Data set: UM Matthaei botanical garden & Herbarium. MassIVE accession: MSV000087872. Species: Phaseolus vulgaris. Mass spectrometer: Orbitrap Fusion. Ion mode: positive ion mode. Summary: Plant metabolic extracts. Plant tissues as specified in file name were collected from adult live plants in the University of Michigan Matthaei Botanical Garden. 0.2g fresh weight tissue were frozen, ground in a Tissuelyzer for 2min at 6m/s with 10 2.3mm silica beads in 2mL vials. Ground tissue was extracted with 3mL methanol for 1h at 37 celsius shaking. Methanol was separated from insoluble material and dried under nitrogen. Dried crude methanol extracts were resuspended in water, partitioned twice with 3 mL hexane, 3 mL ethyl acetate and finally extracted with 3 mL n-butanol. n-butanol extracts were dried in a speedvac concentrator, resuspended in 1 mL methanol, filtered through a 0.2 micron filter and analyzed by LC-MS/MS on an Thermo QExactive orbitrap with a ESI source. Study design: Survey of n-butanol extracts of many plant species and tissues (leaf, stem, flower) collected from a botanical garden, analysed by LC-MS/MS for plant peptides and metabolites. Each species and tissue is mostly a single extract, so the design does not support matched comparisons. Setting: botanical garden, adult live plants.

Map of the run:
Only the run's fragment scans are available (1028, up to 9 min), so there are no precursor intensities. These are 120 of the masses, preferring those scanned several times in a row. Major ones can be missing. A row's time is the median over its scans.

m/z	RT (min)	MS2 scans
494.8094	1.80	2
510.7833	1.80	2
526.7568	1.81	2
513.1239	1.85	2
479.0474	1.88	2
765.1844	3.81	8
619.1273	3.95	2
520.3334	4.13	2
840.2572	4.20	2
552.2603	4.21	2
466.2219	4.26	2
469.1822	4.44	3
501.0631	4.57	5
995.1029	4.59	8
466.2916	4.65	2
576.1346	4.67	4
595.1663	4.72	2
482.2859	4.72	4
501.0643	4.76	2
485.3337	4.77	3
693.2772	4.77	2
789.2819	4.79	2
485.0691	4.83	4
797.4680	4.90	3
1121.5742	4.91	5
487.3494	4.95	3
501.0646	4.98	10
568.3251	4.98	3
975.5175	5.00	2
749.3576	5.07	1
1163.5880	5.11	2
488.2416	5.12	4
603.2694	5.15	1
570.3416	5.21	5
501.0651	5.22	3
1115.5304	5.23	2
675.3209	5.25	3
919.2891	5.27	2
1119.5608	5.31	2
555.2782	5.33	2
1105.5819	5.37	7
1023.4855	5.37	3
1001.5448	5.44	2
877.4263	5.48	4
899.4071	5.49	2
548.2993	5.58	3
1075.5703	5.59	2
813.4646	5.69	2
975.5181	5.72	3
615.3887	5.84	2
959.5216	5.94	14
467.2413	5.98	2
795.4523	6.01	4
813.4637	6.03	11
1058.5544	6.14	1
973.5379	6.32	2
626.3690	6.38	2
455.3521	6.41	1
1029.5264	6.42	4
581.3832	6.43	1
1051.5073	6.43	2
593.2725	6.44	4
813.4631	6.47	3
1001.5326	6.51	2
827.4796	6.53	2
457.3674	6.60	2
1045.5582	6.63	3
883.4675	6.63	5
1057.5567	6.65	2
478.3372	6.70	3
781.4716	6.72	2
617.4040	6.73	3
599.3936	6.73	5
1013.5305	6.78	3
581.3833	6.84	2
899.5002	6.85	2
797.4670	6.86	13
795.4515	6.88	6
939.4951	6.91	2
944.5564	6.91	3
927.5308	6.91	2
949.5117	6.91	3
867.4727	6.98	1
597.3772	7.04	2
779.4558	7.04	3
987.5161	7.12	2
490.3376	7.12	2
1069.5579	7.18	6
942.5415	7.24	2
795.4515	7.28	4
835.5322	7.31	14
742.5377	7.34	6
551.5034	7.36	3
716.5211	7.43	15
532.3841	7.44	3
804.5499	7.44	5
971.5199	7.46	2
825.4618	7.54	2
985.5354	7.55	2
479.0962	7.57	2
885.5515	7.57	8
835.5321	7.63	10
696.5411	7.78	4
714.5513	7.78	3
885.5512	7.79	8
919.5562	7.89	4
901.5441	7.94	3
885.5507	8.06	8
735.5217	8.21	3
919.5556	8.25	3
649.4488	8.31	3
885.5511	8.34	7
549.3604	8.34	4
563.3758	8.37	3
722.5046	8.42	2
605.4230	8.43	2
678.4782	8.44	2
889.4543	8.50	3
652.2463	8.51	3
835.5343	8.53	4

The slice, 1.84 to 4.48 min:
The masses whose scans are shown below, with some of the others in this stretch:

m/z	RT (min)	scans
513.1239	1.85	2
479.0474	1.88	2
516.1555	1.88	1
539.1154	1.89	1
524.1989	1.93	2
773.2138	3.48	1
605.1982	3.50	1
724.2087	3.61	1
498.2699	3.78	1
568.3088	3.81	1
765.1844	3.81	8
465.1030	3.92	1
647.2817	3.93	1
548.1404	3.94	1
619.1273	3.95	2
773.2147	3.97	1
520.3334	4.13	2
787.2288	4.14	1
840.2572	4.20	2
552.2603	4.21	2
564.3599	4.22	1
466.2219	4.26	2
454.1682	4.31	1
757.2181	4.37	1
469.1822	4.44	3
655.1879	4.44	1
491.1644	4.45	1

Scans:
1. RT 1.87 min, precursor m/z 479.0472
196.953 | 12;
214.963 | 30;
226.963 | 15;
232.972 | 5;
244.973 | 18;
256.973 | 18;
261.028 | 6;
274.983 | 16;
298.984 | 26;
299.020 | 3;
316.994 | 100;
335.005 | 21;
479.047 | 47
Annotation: Reads as inorganic or metal-containing ion. (p = 0.80)

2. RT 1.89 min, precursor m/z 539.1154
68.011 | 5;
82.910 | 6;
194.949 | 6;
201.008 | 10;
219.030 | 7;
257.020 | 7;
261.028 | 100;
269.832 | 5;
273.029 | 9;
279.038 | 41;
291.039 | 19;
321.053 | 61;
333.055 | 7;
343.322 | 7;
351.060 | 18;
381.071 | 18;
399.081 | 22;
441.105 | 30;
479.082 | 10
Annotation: Ranked ion formulas (unconfirmed): C14H29N4O14P2+, score 0.34. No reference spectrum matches.

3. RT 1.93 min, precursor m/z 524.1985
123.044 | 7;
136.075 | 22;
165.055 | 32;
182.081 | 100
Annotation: Ranked ion formulas (unconfirmed): C21H34NO14+, score 0.78; C32H31NO4P+, score 0.10. The first would be C21H30O14 as [M+NH4]+. Under C21H34NO14+: peaks explained: 182.081 C9H12NO3+, 165.055 C9H9O3+, 123.044 C7H7O2+. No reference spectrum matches.

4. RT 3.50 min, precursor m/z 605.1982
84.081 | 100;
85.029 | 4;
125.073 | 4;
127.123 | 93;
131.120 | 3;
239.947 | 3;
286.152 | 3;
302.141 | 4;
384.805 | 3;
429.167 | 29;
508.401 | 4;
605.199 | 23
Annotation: Neutral losses: C6H8O6 to 429.167. Fragments with one fitting formula: 127.123 C7H15N2+, 84.081 C5H10N+. Commonly read as 84.081 (lysine or pipecolate immonium), though other structures fit. No formula scored well. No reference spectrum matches.

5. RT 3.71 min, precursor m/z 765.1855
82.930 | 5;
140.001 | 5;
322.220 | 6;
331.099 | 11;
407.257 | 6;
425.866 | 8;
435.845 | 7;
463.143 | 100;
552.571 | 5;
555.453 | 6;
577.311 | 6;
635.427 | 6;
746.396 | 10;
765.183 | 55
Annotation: Ion C32H38NaO20+, likely [M+Na]+ of C32H38O20; structure open. (p = 0.77).
Peaks: m/z 765.183 C32H38NaO20+ (precursor) | m/z 331.099 C12H20NaO9+
Possible structures for C32H38O20 [M+Na]+ (probability): Helicianeoide B, CC1OC(Oc2c(-c3ccc(O)c(O)c3)oc3cc(O)cc(O)c3c2=O)C(OC2OC(COC3OCC(O)C(O)C3O)C(O)C(O)C2O)C(O)C1O, p=11% | CC1OC(OCC2OC(Oc3c(-c4ccc(O)c(O)c4)oc4cc(O)cc(O)c4c3=O)C(O)C(OC3OCC(O)(CO)C3O)C2O)C(O)C(O)C1O, p=7% | CC1OC(OCC2OC(Oc3c(-c4ccc(O)c(O)c4)oc4cc(O)cc(O)c4c3=O)C(OC3OCC(O)(CO)C3O)C(O)C2O)C(O)C(O)C1O, p=7% | CC1OC(Oc2c(-c3ccc(O)c(O)c3)oc3cc(O)cc(O)c3c2=O)C(OC2OC(CO)C(O)C(O)C2O)C(OC2OCC(O)C(O)C2O)C1O, p=5% | none of these, p=70%

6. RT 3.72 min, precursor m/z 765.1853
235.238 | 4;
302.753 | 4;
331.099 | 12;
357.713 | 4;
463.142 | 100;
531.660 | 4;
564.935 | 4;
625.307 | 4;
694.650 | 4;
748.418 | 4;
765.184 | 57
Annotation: Ion C32H38NaO20+, likely [M+Na]+ of C32H38O20; structure open. (p = 0.74).
Peaks: m/z 765.184 C32H38NaO20+ (precursor) | m/z 463.142 C17H28NaO13+ | m/z 331.099 C12H20NaO9+
Possible structures for C32H38O20 [M+Na]+ (probability): Helicianeoide B, CC1OC(Oc2c(-c3ccc(O)c(O)c3)oc3cc(O)cc(O)c3c2=O)C(OC2OC(COC3OCC(O)C(O)C3O)C(O)C(O)C2O)C(O)C1O, p=7% | CC1OC(OCC2OC(Oc3c(-c4ccc(O)c(O)c4)oc4cc(O)cc(O)c4c3=O)C(OC3OCC(O)(CO)C3O)C(O)C2O)C(O)C(O)C1O, p=7% | CC1OC(OCC2OC(Oc3c(-c4ccc(O)c(O)c4)oc4cc(O)cc(O)c4c3=O)C(O)C(OC3OCC(O)(CO)C3O)C2O)C(O)C(O)C1O, p=5% | CC1OC(OCC2OC(Oc3c(-c4ccc(O)c(O)c4)oc4cc(O)cc(O)c4c3=O)C(O)C(OC3OCC(O)C(O)C3O)C2O)C(O)C(O)C1O, p=4% | CC1OC(OCC2OC(Oc3c(-c4ccc(O)c(O)c4)oc4cc(O)cc(O)c4c3=O)C(O)C(O)C2O)C(O)C(O)C1OC1OCC(O)C(O)C1O (in silico), p=4% | none of these, p=73%

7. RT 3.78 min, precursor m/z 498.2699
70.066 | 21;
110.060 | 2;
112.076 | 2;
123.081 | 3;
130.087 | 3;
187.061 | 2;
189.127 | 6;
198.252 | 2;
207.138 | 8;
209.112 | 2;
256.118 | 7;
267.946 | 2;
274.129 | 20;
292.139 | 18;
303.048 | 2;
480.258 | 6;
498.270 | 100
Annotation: Level 4: C25H40NO9+.
Peaks: m/z 498.270 C25H40NO9+ (precursor) | m/z 480.258 C25H38NO8+ (loss of H2O) | m/z 292.139 C12H22NO7+ | m/z 274.129 C12H20NO6+ | m/z 256.118 C12H18NO5+ | m/z 207.138 C13H19O2+ | m/z 189.127 C13H17O+ | m/z 187.061 C8H11O5+ | m/z 130.087 C6H12NO2+ | m/z 123.081 C8H11O+ | m/z 112.076 C6H10NO+ | m/z 110.060 C6H8NO+ | m/z 70.066 C4H8N+

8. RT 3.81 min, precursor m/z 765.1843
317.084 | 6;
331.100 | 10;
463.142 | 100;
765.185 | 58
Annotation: [M+Na]+ of C32H38O20: quercetin 3-(2G-xylosylrutinoside), CC1OC(OCC2OC(Oc3c(-c4ccc(O)c(O)c4)oc4cc(O)cc(O)c4c3=O)C(OC3OCC(O)C(O)C3O)C(O)C2O)C(O)C(O)C1O, or an isomer much like it. (p = 0.96).
Peaks: m/z 765.185 C32H38NaO20+ (precursor) | m/z 463.142 C17H28NaO13+ | m/z 331.100 C12H20NaO9+ | m/z 317.084 C11H18NaO9+
Possible structures for C32H38O20 [M+Na]+ (probability): quercetin 3-(2G-xylosylrutinoside), CC1OC(OCC2OC(Oc3c(-c4ccc(O)c(O)c4)oc4cc(O)cc(O)c4c3=O)C(OC3OCC(O)C(O)C3O)C(O)C2O)C(O)C(O)C1O, p=8% | CC1OC(OCC2OC(Oc3c(-c4ccc(O)c(O)c4)oc4cc(O)cc(O)c4c3=O)C(OC3OCC(O)(CO)C3O)C(O)C2O)C(O)C(O)C1O, p=7% | Helicianeoide B, CC1OC(Oc2c(-c3ccc(O)c(O)c3)oc3cc(O)cc(O)c3c2=O)C(OC2OC(COC3OCC(O)C(O)C3O)C(O)C(O)C2O)C(O)C1O, p=4% | CC1OC(OCC2OC(Oc3c(-c4ccc(O)c(O)c4)oc4cc(O)cc(O)c4c3=O)C(O)C(OC3OCC(O)C(O)C3O)C2O)C(O)C(O)C1O, p=3% | none of these, p=78%

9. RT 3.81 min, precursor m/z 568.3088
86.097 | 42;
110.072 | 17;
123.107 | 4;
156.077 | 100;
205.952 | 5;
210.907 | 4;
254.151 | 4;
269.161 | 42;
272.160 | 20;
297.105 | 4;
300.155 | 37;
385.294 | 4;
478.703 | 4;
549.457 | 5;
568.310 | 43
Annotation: Ion C25H42N7O8+, likely [M+H]+ of C25H41N7O8; structure open. (p = 0.96).
Peaks: m/z 568.310 C25H42N7O8+ (precursor) | m/z 272.160 C12H22N3O4+ | m/z 269.161 C12H21N4O3+ | m/z 156.077 C6H10N3O2+ | m/z 110.072 C5H8N3+ | m/z 86.097 C5H12N+

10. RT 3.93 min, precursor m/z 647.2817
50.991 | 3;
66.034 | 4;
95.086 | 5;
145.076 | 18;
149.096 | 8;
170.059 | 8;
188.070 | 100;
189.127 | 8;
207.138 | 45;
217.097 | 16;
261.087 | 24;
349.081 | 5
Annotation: Fragments with one fitting formula: 145.076 C9H9N2+. Ranked ion formulas (unconfirmed): C32H43N2O12+, score 0.17. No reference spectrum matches.

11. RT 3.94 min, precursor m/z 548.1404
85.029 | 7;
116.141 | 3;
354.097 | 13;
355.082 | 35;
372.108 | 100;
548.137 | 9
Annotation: Tentative composition C25H26NO13+. (p = 0.82).
Peaks: m/z 548.137 C25H26NO13+ (precursor) | m/z 372.108 C19H18NO7+ (loss of C6H8O6) | m/z 355.082 C19H15O7+ (loss of C6H11NO6) | m/z 354.097 C19H16NO6+ (loss of C6H10O7) | m/z 85.029 C4H5O2+

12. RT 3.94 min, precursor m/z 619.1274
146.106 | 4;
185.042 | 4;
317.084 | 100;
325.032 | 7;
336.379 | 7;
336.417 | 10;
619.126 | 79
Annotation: Tentatively Quercetin 3-sambubioside, O=c1c(OC2OC(CO)C(O)C(O)C2OC2OCC(O)C(O)C2O)c(-c2ccc(O)c(O)c2)oc2cc(O)cc(O)c12 or a related isomer (C26H28O16, [M+Na]+). (p = 0.52).
Peaks: m/z 619.126 C26H28NaO16+ (precursor) | m/z 325.032 C15H10NaO7+ | m/z 317.084 C11H18NaO9+
Possible structures for C26H28O16 [M+Na]+ (probability): Quercetin 3-sambubioside, O=c1c(OC2OC(CO)C(O)C(O)C2OC2OCC(O)C(O)C2O)c(-c2ccc(O)c(O)c2)oc2cc(O)cc(O)c12, p=29% | Quercetin-3-O-vicianoside, O=c1c(OC2OC(COC3OCC(O)C(O)C3O)C(O)C(O)C2O)c(-c2ccc(O)c(O)c2)oc2cc(O)cc(O)c12, p=5% | none of these, p=66%

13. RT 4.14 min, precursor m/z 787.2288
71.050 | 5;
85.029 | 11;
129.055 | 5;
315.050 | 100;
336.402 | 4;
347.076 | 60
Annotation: Composition C34H43O21+; not identified further. (p = 0.95). Likely class: Flavonoids.
Peaks: m/z 347.076 C17H15O8+ | m/z 315.050 C16H11O7+ | m/z 129.055 C6H9O3+ | m/z 85.029 C4H5O2+ | m/z 71.050 C4H7O+

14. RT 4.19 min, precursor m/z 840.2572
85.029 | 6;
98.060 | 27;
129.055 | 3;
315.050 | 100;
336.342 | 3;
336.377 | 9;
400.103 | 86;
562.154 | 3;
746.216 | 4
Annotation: Fragments with one fitting formula: 98.060 C5H8NO+, 85.029 C4H5O2+. No formula scored well. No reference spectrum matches.

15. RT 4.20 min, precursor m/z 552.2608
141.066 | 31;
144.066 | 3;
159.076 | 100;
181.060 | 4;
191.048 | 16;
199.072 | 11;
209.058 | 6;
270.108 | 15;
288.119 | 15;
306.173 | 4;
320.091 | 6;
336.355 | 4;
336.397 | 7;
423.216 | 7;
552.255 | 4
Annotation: Tentative composition C22H43NNaO13+. This ion alone may not settle the call. Much of the strong signal is not assigned to this ion.

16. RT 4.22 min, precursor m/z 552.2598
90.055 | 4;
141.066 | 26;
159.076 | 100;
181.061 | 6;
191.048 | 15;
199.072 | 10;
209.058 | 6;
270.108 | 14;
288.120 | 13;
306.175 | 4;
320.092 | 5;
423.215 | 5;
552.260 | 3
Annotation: Tentative composition C22H43NNaO13+. This ion alone may not settle the call. Much of the strong signal is not assigned to this ion.

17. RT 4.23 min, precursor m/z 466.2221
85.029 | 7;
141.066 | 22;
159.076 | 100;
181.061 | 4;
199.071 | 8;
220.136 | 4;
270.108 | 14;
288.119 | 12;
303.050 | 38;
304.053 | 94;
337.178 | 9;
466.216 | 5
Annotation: Fragments with one fitting formula: 159.076 C6H11N2O3+, 141.066 C6H9N2O2+, 85.029 C4H5O2+. No formula scored well. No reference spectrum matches.

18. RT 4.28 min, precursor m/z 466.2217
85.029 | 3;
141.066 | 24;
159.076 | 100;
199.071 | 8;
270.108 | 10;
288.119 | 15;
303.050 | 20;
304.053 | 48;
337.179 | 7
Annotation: Fragments with one fitting formula: 159.076 C6H11N2O3+, 141.066 C6H9N2O2+. No formula scored well. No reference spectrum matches.

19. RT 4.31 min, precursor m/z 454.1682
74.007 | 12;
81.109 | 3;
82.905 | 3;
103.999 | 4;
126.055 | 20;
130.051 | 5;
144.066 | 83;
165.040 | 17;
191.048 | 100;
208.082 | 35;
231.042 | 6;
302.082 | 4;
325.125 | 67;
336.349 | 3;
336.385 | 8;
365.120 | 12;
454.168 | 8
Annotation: Tentative composition C19H29NNaO10+. This ion alone may not settle the call. (p = 0.88).
Peaks: m/z 454.168 C19H29NNaO10+ (precursor) | m/z 365.120 C16H22NaO8+ (loss of C3H7NO2) | m/z 325.125 C14H22NaO7+ (loss of C5H7NO3) | m/z 208.082 C7H14NO6+ | m/z 165.040 C5H9O6+ | m/z 144.066 C6H10NO3+ | m/z 130.051 C5H8NO3+ | m/z 126.055 C6H8NO2+

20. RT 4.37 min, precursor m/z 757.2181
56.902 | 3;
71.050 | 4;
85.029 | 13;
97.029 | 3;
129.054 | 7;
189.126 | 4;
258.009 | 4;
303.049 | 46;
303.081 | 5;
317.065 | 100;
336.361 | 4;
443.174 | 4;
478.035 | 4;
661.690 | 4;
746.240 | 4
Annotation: Composition C33H41O20+; not identified further. (p = 1.00).
Peaks: m/z 317.065 C16H13O7+ | m/z 303.049 C15H11O7+ | m/z 129.054 C6H9O3+ | m/z 85.029 C4H5O2+ | m/z 71.050 C4H7O+

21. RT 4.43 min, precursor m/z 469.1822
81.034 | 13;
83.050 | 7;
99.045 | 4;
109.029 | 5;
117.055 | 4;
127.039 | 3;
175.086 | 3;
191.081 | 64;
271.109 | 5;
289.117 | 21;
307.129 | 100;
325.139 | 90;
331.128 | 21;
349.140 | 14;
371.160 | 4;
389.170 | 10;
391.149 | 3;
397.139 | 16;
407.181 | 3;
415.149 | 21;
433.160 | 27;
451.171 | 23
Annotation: Tentative composition C21H29N2O10+. (p = 0.85).
Peaks: m/z 451.171 C21H27N2O9+ (loss of H2O) | m/z 433.160 C21H25N2O8+ (loss of 2 H2O) | m/z 415.149 C21H23N2O7+ (loss of 3 H2O) | m/z 397.139 C21H21N2O6+ | m/z 389.170 C20H25N2O6+ (loss of CH4O4) | m/z 371.160 C20H23N2O5+ | m/z 349.140 C17H21N2O6+ (loss of C4H8O4) | m/z 331.128 C17H19N2O5+ (loss of C4H10O5) | m/z 325.139 C15H21N2O6+ (loss of C6H8O4) | m/z 307.129 C15H19N2O5+ (loss of C6H10O5) | m/z 289.117 C15H17N2O4+ (loss of C6H12O6) | m/z 271.109 C15H15N2O3+ (loss of C6H14O7) | m/z 191.081 C10H11N2O2+ | m/z 117.055 C5H9O3+ | m/z 109.029 C6H5O2+ | m/z 99.045 C5H7O2+ | m/z 83.050 C5H7O+ | m/z 81.034 C5H5O+

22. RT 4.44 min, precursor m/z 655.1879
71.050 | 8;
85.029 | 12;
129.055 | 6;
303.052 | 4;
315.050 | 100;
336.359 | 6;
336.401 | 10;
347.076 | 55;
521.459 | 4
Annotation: Composition C29H35O17+; not identified further. (p = 1.00).
Peaks: m/z 347.076 C17H15O8+ | m/z 315.050 C16H11O7+ | m/z 129.055 C6H9O3+ | m/z 85.029 C4H5O2+ | m/z 71.050 C4H7O+

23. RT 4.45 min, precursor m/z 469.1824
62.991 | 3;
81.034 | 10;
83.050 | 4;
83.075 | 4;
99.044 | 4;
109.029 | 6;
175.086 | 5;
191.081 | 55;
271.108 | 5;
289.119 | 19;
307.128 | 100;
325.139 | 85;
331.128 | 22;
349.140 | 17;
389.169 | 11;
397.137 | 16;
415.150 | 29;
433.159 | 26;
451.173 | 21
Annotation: Tentative composition C21H29N2O10+. (p = 0.85).
Peaks: m/z 451.173 C21H27N2O9+ (loss of H2O) | m/z 433.159 C21H25N2O8+ (loss of 2 H2O) | m/z 415.150 C21H23N2O7+ (loss of 3 H2O) | m/z 397.137 C18H23NO9+• | m/z 349.140 C17H21N2O6+ (loss of C4H8O4) | m/z 331.128 C17H19N2O5+ (loss of C4H10O5) | m/z 325.139 C15H21N2O6+ (loss of C6H8O4) | m/z 307.128 C15H19N2O5+ (loss of C6H10O5) | m/z 289.119 C15H17N2O4+ (loss of C6H12O6) | m/z 271.108 C15H15N2O3+ (loss of C6H14O7) | m/z 191.081 C10H11N2O2+ | m/z 175.086 C10H11N2O+ | m/z 109.029 C6H5O2+ | m/z 83.050 C5H7O+ | m/z 81.034 C5H5O+

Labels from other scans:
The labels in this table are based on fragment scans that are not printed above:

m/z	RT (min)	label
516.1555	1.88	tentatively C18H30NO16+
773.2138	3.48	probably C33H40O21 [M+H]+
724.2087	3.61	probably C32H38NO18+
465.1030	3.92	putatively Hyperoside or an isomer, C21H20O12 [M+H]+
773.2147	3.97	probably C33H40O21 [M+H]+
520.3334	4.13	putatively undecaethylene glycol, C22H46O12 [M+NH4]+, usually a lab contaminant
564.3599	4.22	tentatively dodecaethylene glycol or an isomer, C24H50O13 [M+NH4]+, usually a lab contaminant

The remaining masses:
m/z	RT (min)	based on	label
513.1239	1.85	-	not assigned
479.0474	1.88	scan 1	probably an inorganic or metal-containing ion
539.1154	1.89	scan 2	not assigned
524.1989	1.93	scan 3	not assigned
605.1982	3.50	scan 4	not assigned
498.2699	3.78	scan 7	C25H40NO9+
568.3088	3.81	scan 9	probably C25H41N7O8 [M+H]+
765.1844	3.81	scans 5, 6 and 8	quercetin 3-(2G-xylosylrutinoside) or an isomer, C32H38O20 [M+Na]+
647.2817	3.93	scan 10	not assigned
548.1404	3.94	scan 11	tentatively C25H26NO13+
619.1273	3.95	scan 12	tentatively Quercetin 3-sambubioside or an isomer, C26H28O16 [M+Na]+
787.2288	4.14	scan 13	C34H43O21+
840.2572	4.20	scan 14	not assigned
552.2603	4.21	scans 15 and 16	tentatively C22H43NNaO13+ (the spectrum may be mixed)
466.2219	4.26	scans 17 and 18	not assigned
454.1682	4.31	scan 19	tentatively C19H29NNaO10+
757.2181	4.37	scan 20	C33H41O20+
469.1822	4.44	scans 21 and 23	tentatively C21H29N2O10+
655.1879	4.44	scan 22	C29H35O17+
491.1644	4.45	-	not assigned